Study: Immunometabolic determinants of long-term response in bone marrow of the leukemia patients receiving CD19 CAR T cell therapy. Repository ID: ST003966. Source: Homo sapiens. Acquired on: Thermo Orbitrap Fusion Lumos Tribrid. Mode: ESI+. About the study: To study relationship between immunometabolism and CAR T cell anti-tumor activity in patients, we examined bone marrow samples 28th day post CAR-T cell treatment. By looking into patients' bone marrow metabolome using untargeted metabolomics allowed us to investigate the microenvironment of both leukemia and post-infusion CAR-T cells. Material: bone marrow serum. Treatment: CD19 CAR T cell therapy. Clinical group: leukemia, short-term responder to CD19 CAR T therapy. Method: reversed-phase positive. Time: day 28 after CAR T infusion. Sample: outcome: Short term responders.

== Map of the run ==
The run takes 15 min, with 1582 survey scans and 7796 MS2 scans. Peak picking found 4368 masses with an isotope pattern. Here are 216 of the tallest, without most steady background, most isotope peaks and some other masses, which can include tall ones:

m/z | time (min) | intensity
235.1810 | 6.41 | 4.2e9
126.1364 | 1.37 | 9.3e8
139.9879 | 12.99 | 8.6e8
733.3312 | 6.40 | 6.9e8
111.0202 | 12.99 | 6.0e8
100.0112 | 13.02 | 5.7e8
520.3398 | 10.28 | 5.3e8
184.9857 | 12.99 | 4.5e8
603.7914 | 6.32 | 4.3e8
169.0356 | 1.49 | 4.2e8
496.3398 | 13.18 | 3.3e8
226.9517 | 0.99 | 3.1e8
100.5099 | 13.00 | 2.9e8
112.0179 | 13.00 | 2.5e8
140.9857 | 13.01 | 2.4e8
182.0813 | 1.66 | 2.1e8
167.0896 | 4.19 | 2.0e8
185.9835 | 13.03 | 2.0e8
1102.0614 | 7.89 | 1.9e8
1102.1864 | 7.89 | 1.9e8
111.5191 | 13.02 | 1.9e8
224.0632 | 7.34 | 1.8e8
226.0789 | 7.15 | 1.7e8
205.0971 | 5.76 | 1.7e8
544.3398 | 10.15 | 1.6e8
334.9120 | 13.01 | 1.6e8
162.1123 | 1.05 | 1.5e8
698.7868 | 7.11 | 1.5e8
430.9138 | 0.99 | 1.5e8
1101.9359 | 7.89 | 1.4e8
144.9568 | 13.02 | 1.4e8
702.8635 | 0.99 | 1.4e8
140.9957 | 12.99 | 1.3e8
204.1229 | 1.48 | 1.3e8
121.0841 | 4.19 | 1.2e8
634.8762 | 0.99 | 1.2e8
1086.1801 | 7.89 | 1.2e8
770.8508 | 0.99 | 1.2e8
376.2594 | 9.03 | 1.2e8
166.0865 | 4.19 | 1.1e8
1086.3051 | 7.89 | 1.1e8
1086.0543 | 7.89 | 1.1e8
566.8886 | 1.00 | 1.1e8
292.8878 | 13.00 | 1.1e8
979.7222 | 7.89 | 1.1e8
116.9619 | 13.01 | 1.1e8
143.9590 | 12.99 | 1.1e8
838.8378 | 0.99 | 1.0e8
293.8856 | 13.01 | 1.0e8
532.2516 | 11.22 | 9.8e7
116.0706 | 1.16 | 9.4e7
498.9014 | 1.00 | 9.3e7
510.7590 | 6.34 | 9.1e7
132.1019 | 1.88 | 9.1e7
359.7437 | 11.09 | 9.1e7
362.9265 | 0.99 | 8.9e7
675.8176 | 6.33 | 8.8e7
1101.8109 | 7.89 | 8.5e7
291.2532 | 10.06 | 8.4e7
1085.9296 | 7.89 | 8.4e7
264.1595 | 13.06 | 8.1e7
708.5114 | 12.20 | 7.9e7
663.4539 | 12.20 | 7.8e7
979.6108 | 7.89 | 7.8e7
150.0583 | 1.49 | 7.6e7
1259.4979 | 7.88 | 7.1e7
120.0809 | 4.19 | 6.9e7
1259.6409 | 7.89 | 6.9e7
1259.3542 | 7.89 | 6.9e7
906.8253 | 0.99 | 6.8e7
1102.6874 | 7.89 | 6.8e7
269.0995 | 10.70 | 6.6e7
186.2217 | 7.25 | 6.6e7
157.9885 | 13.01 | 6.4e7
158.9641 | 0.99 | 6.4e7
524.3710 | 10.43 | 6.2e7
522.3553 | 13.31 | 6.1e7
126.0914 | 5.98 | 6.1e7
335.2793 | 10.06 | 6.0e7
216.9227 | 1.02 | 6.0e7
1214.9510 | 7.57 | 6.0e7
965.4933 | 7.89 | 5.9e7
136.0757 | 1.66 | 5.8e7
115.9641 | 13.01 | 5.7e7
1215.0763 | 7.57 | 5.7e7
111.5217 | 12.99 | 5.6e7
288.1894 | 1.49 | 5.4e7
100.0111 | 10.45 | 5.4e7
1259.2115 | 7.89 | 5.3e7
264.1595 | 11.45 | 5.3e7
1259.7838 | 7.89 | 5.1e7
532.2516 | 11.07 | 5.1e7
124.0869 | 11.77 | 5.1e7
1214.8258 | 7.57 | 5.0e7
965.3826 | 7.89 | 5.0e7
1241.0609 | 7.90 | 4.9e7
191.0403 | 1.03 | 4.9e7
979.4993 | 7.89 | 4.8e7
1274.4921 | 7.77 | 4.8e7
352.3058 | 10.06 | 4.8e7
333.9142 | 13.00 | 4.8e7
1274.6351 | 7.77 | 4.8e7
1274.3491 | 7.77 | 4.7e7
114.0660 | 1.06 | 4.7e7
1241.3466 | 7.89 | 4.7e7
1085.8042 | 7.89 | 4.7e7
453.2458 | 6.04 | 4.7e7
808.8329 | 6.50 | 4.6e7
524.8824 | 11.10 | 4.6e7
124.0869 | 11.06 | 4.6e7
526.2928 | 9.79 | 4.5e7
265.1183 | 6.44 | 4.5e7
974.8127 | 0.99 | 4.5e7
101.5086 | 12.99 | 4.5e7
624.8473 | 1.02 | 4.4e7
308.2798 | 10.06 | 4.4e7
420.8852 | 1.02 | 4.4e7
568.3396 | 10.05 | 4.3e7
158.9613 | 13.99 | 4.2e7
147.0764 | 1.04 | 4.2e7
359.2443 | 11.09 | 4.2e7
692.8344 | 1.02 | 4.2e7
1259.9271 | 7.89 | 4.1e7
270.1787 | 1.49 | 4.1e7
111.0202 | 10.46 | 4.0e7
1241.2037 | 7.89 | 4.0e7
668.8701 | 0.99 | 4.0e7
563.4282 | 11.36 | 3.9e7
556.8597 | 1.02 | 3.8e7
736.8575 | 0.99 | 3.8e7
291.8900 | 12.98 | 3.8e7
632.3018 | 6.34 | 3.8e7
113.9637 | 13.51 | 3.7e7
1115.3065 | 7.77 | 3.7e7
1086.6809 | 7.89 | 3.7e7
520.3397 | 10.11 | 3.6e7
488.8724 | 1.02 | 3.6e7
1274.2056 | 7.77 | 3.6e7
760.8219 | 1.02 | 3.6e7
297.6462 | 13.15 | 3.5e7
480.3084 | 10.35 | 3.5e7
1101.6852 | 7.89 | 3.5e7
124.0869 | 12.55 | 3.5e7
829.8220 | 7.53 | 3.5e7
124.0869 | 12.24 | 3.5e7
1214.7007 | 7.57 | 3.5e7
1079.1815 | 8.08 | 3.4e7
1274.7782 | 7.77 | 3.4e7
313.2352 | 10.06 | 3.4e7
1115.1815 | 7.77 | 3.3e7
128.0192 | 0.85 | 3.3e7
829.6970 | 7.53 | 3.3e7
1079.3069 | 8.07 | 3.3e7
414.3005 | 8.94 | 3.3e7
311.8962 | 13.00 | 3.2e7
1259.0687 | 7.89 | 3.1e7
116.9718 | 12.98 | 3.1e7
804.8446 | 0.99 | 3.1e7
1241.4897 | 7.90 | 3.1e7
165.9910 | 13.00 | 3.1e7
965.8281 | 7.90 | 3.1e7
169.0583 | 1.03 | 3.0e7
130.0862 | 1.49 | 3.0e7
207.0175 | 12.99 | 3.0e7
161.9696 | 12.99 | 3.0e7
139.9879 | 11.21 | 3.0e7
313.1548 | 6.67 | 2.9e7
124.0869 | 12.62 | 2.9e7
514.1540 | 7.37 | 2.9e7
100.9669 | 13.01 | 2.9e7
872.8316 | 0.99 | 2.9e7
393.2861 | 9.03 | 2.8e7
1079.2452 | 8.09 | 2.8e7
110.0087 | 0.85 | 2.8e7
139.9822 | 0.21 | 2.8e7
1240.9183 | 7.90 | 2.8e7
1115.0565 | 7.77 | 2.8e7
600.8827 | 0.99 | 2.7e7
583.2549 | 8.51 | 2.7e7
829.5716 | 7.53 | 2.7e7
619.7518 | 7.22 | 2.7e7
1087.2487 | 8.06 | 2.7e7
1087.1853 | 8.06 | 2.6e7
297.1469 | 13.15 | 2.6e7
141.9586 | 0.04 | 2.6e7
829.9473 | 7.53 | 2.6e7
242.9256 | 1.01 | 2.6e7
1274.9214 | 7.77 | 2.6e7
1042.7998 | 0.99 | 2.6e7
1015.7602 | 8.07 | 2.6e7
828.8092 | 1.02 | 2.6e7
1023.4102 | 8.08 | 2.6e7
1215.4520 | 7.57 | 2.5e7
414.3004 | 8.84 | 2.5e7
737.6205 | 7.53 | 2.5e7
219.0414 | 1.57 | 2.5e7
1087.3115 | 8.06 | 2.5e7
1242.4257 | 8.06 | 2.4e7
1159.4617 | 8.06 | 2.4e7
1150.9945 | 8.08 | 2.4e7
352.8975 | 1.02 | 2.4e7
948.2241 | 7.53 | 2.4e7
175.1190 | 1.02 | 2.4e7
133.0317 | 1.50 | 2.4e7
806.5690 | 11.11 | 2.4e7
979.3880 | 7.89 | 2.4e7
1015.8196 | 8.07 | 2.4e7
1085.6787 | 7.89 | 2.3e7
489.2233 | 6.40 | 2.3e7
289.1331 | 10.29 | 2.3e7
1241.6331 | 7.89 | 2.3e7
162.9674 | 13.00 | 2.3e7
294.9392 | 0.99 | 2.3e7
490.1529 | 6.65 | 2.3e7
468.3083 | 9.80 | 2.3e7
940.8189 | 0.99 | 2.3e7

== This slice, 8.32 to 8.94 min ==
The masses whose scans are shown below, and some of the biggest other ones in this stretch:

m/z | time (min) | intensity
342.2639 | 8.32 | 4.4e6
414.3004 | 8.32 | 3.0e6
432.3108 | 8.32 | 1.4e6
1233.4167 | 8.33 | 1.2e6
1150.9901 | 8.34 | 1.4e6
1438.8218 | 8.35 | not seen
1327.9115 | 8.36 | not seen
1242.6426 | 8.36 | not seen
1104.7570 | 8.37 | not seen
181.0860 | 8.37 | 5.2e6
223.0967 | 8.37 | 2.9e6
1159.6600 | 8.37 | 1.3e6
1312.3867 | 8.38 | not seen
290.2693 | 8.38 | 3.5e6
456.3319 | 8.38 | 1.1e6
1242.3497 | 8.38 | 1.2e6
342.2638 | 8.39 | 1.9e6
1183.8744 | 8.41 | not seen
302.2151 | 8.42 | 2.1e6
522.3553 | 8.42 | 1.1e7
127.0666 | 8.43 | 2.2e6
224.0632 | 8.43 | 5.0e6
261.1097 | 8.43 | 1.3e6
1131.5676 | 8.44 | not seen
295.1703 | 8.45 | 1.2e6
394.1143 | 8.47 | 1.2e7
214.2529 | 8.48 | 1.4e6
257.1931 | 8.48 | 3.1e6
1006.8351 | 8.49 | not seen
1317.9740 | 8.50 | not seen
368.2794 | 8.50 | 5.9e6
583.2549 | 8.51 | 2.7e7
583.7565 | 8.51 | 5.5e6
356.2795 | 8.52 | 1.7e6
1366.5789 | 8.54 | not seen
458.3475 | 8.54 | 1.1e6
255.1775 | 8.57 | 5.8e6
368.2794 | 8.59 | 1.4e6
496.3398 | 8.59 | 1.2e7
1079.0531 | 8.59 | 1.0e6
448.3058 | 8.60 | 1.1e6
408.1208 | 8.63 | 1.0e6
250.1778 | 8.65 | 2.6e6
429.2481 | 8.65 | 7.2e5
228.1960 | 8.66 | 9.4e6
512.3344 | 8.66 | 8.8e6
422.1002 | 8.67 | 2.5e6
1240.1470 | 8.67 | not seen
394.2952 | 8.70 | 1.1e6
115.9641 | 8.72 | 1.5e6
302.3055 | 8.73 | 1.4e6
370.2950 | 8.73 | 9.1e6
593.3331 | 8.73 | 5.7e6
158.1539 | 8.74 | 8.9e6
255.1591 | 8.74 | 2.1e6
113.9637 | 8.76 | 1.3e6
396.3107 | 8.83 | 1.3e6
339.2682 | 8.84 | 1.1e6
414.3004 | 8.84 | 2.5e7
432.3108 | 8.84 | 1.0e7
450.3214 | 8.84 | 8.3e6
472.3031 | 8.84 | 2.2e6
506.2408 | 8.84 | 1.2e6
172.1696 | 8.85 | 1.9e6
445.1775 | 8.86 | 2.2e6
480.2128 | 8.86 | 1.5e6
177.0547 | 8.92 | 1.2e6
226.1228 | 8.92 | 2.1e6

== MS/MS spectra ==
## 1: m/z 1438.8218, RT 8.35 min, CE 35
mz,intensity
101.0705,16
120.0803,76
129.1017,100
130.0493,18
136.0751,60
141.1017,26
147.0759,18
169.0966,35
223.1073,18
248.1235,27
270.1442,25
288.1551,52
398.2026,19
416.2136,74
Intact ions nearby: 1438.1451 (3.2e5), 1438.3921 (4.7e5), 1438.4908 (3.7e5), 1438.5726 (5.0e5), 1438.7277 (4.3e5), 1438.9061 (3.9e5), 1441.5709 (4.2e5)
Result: No confident match or formula.

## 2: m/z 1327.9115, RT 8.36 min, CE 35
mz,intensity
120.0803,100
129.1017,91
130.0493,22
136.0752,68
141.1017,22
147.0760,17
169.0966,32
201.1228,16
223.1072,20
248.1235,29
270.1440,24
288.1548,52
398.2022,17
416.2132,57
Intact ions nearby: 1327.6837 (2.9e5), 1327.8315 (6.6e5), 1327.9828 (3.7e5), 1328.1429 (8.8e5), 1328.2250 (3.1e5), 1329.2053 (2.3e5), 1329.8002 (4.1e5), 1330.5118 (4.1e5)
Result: No confident match or formula.

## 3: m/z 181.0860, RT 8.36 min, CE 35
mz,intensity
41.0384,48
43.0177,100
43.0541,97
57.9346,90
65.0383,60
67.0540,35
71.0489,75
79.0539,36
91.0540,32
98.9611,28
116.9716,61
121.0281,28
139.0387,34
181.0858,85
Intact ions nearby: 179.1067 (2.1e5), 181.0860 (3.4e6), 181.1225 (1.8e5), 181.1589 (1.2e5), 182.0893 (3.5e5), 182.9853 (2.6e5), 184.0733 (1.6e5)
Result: Composition C10H13O3+; not identified further.
Annotated peaks: 41.0384 C3H5+; 43.0177 C2H3O+; 43.0541 C3H7+; 65.0383 C5H5+; 67.0540 C5H7+; 71.0489 C4H7O+; 79.0539 C6H7+; 91.0540 C7H7+; 121.0281 C7H5O2+; 139.0387 C7H7O3+; 181.0858 C10H13O3+ precursor

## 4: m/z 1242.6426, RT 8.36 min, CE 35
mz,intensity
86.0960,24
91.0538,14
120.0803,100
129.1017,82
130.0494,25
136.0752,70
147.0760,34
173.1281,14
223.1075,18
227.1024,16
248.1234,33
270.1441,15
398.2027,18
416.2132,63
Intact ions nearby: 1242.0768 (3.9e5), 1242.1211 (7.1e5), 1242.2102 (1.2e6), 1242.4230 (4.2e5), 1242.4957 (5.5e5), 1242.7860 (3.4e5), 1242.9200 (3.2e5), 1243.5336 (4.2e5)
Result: Not annotated.

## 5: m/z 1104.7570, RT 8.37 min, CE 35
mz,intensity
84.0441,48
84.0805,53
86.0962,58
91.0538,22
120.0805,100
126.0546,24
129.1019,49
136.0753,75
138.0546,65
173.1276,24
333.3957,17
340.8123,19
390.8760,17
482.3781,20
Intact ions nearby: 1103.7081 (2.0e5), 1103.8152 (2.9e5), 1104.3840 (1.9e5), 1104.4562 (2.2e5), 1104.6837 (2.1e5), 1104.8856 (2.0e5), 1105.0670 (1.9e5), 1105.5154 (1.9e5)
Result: Unknown.

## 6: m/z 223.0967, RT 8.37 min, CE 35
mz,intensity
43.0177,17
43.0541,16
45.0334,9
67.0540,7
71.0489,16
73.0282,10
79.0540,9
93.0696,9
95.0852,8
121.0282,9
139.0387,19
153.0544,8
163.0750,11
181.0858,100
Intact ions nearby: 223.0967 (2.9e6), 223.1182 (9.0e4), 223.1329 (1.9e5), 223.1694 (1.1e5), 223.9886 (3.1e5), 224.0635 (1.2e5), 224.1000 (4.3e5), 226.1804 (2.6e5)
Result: Composition C12H15O4+; not identified further.
Annotated peaks: 43.0177 C2H3O+; 43.0541 C3H7+; 45.0334 C2H5O+; 67.0540 C5H7+; 71.0489 C4H7O+; 73.0282 C3H5O2+; 79.0540 C6H7+; 93.0696 C7H9+; 95.0852 C7H11+; 121.0282 C7H5O2+; 139.0387 C7H7O3+; 153.0544 C8H9O3+; 163.0750 C10H11O2+; 181.0858 C10H13O3+

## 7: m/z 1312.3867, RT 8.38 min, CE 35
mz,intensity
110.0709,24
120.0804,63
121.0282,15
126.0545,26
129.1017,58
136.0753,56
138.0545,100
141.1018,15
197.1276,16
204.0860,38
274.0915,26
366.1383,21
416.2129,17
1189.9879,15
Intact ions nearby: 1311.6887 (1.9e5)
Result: No confident match or formula.

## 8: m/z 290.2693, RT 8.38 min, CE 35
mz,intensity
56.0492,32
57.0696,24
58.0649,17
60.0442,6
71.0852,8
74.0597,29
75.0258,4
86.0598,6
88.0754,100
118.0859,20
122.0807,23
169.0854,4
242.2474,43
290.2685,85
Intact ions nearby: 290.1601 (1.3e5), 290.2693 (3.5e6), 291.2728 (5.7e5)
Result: Composition C16H36NO3+; not identified further. Class: Organonitrogen compounds.
Annotated peaks: 56.0492 C3H6N+; 57.0696 C4H9+; 58.0649 C3H8N+; 60.0442 C2H6NO+; 71.0852 C5H11+; 74.0597 C3H8NO+; 86.0598 C4H8NO+; 88.0754 C4H10NO+; 118.0859 C5H12NO2+; 122.0807 C4H12NO3+; 242.2474 C15H32NO+; 290.2685 C16H36NO3+ precursor

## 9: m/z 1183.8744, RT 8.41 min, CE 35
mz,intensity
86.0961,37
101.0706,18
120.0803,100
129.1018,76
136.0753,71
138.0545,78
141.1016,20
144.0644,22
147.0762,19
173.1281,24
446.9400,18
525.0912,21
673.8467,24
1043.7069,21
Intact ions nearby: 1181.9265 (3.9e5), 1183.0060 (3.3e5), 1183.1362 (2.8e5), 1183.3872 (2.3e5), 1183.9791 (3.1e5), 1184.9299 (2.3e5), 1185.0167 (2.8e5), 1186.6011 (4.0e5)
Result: Unknown.

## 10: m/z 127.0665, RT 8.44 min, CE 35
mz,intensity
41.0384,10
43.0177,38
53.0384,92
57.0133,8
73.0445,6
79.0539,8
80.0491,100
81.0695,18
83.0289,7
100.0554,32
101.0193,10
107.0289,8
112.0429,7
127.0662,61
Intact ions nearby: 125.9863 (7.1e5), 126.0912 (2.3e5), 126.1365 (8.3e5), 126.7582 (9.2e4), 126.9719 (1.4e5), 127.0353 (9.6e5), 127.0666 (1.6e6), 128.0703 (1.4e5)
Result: Neutral losses: HCN to 100.0554.

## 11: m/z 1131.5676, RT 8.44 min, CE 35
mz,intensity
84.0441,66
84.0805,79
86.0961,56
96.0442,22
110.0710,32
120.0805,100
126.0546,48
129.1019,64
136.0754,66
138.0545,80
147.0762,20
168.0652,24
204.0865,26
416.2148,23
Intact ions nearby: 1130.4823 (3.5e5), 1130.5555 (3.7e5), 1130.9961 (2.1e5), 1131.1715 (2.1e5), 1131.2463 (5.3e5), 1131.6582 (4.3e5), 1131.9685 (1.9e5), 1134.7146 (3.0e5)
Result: Unassigned.

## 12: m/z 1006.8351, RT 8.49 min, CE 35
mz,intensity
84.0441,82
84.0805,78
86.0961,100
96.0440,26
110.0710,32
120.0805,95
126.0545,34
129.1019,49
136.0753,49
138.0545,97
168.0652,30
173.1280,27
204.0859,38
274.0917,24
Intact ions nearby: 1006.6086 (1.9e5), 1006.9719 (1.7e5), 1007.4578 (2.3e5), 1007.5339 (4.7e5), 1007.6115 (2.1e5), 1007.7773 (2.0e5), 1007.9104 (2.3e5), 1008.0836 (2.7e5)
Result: Unassigned.

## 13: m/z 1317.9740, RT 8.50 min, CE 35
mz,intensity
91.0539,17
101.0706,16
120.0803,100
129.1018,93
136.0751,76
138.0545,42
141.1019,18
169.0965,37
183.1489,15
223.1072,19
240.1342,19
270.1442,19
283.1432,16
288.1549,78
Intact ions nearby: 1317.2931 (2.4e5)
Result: No confident match or formula.

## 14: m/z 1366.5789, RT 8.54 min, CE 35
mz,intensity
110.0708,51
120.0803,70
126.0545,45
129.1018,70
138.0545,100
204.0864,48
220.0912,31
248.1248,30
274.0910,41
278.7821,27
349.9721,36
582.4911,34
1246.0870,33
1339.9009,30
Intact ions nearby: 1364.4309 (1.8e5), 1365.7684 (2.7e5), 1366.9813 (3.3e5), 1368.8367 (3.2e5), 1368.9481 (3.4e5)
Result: No confident match or formula.

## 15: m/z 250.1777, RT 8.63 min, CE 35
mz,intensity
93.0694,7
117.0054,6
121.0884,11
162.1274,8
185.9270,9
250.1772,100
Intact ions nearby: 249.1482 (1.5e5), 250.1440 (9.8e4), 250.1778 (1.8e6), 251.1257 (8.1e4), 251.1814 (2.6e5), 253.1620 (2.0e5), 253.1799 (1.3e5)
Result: Composition C13H25NNaO2+; not identified further. Another ion of the same compound would help confirm this.
Annotated peaks: 93.0694 C7H9+; 121.0884 C8H11N+•; 162.1274 C11H16N+; 250.1772 C13H25NNaO2+ precursor

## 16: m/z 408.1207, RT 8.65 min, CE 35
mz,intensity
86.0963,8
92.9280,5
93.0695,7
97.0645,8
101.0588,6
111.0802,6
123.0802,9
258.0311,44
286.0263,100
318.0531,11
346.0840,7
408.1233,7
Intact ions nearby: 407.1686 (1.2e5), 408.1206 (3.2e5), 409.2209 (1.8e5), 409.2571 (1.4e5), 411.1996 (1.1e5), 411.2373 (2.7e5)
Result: Ion C16H21F3N3O4S+; neutral C16H20F3N3O4S, RDBE 7; structure open.
Annotated peaks: 86.0963 C5H12N+; 93.0695 C7H9+; 97.0645 C6H9O+; 101.0588 C5H9O2+; 111.0802 C7H11O+; 258.0311 C9H6F2N3O4+; 286.0263 C13H9F3O2S+•; 318.0531 C14H13F3O3S+•; 408.1233 C16H21F3N3O4S+ precursor

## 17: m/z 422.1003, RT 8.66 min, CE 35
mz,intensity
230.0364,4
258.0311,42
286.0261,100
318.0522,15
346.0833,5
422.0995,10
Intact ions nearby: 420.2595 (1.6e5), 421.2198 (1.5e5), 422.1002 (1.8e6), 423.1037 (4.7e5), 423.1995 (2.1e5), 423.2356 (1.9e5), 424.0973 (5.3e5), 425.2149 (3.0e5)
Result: O-Des[2-aminoethyl]-O-carboxymethyl dehydroamlodipine, CCOC(=O)c1c(COCC(=O)O)nc(C)c(C(=O)OC)c1-c1ccccc1Cl or a close isomer (C20H20ClNO7, [M+H]+). Class: Benzene and substituted derivatives.
Annotated peaks: 258.0311 C14H9ClNO2+; 286.0261 C15H9ClNO3+; 318.0522 C16H13ClNO4+; 346.0833 C18H17ClNO4+; 422.0995 C20H21ClNO7+ precursor
Structure candidates for C20H20ClNO7 [M+H]+, most likely first: O-Des[2-aminoethyl]-O-carboxymethyl dehydroamlodipine, CCOC(=O)c1c(COCC(=O)O)nc(C)c(C(=O)OC)c1-c1ccccc1Cl: 0.47; not listed: 0.53

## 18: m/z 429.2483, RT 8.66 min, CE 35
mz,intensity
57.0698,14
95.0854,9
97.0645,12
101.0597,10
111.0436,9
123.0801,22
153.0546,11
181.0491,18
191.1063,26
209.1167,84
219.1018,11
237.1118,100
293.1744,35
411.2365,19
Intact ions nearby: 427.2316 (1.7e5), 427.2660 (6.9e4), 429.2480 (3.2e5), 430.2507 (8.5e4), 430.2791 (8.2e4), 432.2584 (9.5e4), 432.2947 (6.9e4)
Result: C22H37O8+; most likely C22H36O8 as [M+H]+. No structure assigned.
Annotated peaks: 57.0698 C4H9+; 95.0854 C7H11+; 97.0645 C6H9O+; 101.0597 C5H9O2+; 111.0436 C6H7O2+; 123.0801 C8H11O+; 153.0546 C8H9O3+; 181.0491 C9H9O4+; 191.1063 C12H15O2+; 209.1167 C12H17O3+; 219.1018 C13H15O3+; 237.1118 C13H17O4+; 293.1744 C17H25O4+; 411.2365 C22H35O7+

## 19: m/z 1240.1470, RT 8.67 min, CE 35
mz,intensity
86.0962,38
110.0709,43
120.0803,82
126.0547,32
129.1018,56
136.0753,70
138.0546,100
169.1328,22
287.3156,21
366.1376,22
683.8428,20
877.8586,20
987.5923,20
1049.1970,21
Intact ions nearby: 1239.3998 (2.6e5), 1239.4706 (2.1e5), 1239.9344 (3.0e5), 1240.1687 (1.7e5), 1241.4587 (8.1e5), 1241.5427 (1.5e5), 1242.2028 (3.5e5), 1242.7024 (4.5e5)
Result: No confident match or formula.

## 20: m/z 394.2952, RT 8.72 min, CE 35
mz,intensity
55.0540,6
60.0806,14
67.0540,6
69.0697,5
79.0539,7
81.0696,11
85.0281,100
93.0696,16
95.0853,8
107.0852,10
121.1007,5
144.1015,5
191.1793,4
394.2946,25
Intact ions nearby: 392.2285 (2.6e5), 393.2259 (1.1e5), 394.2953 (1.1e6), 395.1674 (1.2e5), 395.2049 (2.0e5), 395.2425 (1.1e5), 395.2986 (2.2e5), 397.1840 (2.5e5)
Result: Composition C23H40NO4+; not identified further. Class: Fatty Acyls.
Annotated peaks: 55.0540 C4H7+; 60.0806 C3H10N+; 67.0540 C5H7+; 69.0697 C5H9+; 79.0539 C6H7+; 81.0696 C6H9+; 85.0281 C4H5O2+; 93.0696 C7H9+; 95.0853 C7H11+; 107.0852 C8H11+; 121.1007 C9H13+; 144.1015 C7H14NO2+; 191.1793 C14H23+; 394.2946 C23H40NO4+ precursor

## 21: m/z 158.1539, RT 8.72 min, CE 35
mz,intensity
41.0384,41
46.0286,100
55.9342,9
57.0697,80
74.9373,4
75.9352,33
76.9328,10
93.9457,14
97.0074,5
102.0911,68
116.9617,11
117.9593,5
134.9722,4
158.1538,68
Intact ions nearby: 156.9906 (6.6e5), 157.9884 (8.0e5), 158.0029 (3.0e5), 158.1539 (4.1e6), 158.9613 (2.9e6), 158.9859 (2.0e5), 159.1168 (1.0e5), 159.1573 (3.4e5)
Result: C9H20NO+; most likely C9H19NO as [M+H]+. No structure assigned. Class: Carboxylic acids and derivatives.
Annotated peaks: 41.0384 C3H5+; 46.0286 CH4NO+; 57.0697 C4H9+; 102.0911 C5H12NO+; 158.1538 C9H20NO+ precursor

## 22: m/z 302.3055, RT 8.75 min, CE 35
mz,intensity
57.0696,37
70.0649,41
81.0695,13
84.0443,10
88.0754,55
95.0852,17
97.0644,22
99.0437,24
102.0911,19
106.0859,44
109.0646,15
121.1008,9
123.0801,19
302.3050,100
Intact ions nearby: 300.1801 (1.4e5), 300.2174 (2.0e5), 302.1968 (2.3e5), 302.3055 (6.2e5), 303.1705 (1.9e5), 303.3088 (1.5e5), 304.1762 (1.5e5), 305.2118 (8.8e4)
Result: Composition C18H40NO2+; not identified further. Class: Fatty Acyls.
Annotated peaks: 57.0696 C4H9+; 81.0695 C6H9+; 95.0852 C7H11+; 97.0644 C6H9O+; 121.1008 C9H13+; 302.3050 C18H40NO2+ precursor

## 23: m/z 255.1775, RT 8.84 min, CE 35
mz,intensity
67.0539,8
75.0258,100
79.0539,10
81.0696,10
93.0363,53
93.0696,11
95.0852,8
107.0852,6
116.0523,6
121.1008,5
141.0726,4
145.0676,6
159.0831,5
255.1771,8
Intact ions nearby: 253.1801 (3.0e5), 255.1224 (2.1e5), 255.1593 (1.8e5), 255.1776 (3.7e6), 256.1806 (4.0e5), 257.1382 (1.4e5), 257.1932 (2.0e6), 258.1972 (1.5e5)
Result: Formula candidates: C15H27OS+ 0.81. Under C15H27OS+: assigned ions: 159.0831 C8H15OS+, 145.0676 C7H13OS+, 121.1008 C9H13+, 107.0852 C8H11+, 95.0852 C7H11+, 93.0696 C7H9+, 93.0363 C3H9OS+, 81.0696 C6H9+, 79.0539 C6H7+, 75.0258 C3H7S+, 67.0539 C5H7+.

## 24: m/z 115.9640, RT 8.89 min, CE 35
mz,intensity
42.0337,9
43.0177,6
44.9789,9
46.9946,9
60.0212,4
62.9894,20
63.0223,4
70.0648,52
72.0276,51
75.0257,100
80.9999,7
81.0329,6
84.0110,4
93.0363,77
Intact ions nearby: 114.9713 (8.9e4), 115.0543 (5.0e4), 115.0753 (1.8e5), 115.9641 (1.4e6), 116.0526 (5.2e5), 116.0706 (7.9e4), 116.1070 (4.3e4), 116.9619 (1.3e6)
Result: Unassigned.

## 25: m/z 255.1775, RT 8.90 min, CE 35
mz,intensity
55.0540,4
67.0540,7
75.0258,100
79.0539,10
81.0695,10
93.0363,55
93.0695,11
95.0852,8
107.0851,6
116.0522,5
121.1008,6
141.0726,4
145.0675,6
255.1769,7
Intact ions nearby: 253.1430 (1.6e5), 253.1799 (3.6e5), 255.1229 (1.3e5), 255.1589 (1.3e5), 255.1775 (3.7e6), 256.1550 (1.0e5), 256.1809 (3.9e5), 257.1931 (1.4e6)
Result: Formula candidates: C15H27OS+ 0.84. Under C15H27OS+: assigned ions: 145.0675 C7H13OS+, 141.0726 C8H13S+, 121.1008 C9H13+, 107.0851 C8H11+, 95.0852 C7H11+, 93.0695 C7H9+, 93.0363 C3H9OS+, 81.0695 C6H9+, 79.0539 C6H7+, 75.0258 C3H7S+, 67.0540 C5H7+.

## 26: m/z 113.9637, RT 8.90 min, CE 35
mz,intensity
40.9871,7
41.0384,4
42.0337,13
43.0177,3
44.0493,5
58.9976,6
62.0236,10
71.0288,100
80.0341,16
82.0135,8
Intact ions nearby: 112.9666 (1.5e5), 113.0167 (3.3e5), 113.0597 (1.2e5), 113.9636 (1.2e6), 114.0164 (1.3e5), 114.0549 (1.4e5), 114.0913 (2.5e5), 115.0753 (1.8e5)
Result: No annotation.

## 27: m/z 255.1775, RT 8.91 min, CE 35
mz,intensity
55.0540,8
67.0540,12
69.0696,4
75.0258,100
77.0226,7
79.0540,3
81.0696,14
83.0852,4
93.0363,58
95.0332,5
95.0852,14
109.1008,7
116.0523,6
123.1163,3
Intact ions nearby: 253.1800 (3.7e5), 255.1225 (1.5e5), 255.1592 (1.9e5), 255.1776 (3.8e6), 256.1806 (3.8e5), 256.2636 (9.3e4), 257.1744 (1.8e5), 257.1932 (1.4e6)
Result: Formula candidates: C15H27OS+ 0.60. Under C15H27OS+: assigned product ions: 109.1008 C8H13+, 95.0852 C7H11+, 93.0363 C3H9OS+, 81.0696 C6H9+, 75.0258 C3H7S+, 69.0696 C5H9+, 67.0540 C5H7+, 55.0540 C4H7+.

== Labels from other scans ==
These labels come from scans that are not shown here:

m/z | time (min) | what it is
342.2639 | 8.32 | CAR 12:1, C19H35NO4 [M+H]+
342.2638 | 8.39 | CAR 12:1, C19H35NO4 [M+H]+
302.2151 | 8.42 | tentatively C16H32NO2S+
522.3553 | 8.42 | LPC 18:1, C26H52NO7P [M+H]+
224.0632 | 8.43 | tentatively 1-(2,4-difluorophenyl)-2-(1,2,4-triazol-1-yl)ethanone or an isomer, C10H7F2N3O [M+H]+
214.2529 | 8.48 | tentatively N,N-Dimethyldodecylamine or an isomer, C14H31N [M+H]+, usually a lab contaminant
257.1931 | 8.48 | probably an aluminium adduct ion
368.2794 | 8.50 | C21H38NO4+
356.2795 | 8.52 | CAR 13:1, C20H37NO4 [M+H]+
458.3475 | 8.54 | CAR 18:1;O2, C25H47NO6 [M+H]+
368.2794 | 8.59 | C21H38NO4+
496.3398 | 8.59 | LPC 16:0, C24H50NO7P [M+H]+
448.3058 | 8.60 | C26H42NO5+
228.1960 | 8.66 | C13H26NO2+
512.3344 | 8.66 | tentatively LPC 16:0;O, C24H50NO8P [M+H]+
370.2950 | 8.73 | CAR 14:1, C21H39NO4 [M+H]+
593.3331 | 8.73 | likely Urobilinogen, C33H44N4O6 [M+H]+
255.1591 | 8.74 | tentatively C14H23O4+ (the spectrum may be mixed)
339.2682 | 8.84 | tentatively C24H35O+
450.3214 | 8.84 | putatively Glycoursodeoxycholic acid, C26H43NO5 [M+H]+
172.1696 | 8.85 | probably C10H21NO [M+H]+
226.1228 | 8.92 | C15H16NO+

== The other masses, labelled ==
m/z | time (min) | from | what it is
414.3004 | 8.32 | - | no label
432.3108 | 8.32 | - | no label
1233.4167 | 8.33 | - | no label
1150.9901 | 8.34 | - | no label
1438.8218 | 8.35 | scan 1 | no label
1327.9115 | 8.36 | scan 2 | no label
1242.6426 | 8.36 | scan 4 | no label
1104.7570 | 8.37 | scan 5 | no label
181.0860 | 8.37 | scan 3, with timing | C10H13O3+, probably an in-source fragment of the molecule that gives 223.0967 (C12H15O4+)
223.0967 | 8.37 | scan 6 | C12H15O4+
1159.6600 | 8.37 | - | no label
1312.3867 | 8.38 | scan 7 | no label
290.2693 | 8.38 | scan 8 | C16H36NO3+
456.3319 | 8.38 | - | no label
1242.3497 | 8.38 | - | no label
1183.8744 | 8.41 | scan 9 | no label
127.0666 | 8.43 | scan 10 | no label
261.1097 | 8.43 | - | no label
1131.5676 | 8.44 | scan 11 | no label
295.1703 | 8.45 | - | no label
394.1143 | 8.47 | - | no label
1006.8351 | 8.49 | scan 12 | no label
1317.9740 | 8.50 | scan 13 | no label
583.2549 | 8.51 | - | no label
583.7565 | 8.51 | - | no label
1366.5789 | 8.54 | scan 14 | no label
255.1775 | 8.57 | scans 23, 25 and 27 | no label
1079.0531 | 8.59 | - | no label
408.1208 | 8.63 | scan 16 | C16H21F3N3O4S+
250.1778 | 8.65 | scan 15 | probably C13H25NNaO2+
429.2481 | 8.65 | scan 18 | probably C22H36O8 [M+H]+
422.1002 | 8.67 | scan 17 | O-Des[2-aminoethyl]-O-carboxymethyl dehydroamlodipine or an isomer, C20H20ClNO7 [M+H]+
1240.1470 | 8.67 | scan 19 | no label
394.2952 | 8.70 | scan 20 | C23H40NO4+
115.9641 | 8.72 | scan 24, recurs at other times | no label (perhaps background, or a peak's tail)
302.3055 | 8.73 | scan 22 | C18H40NO2+
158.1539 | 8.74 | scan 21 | probably C9H19NO [M+H]+
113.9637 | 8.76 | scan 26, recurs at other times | no label (perhaps background, or a peak's tail)
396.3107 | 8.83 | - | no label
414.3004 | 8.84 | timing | probably [M+H-2H2O]+ of the molecule that gives 450.3214 (putatively Glycoursodeoxycholic acid)
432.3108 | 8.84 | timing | probably [M+H-H2O]+ of the molecule that gives 450.3214 (putatively Glycoursodeoxycholic acid)
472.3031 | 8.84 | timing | probably [M+Na]+ of the molecule that gives 450.3214 (putatively Glycoursodeoxycholic acid)
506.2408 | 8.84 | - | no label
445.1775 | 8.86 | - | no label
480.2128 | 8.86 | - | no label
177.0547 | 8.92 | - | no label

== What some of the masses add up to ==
- At 8.84 min, 4 masses probably come from one molecule, putatively Glycoursodeoxycholic acid (C26H43NO5): 450.3214 [M+H]+, 472.3031 [M+Na]+, 432.3108 [M+H-H2O]+ and 414.3004 [M+H-2H2O]+.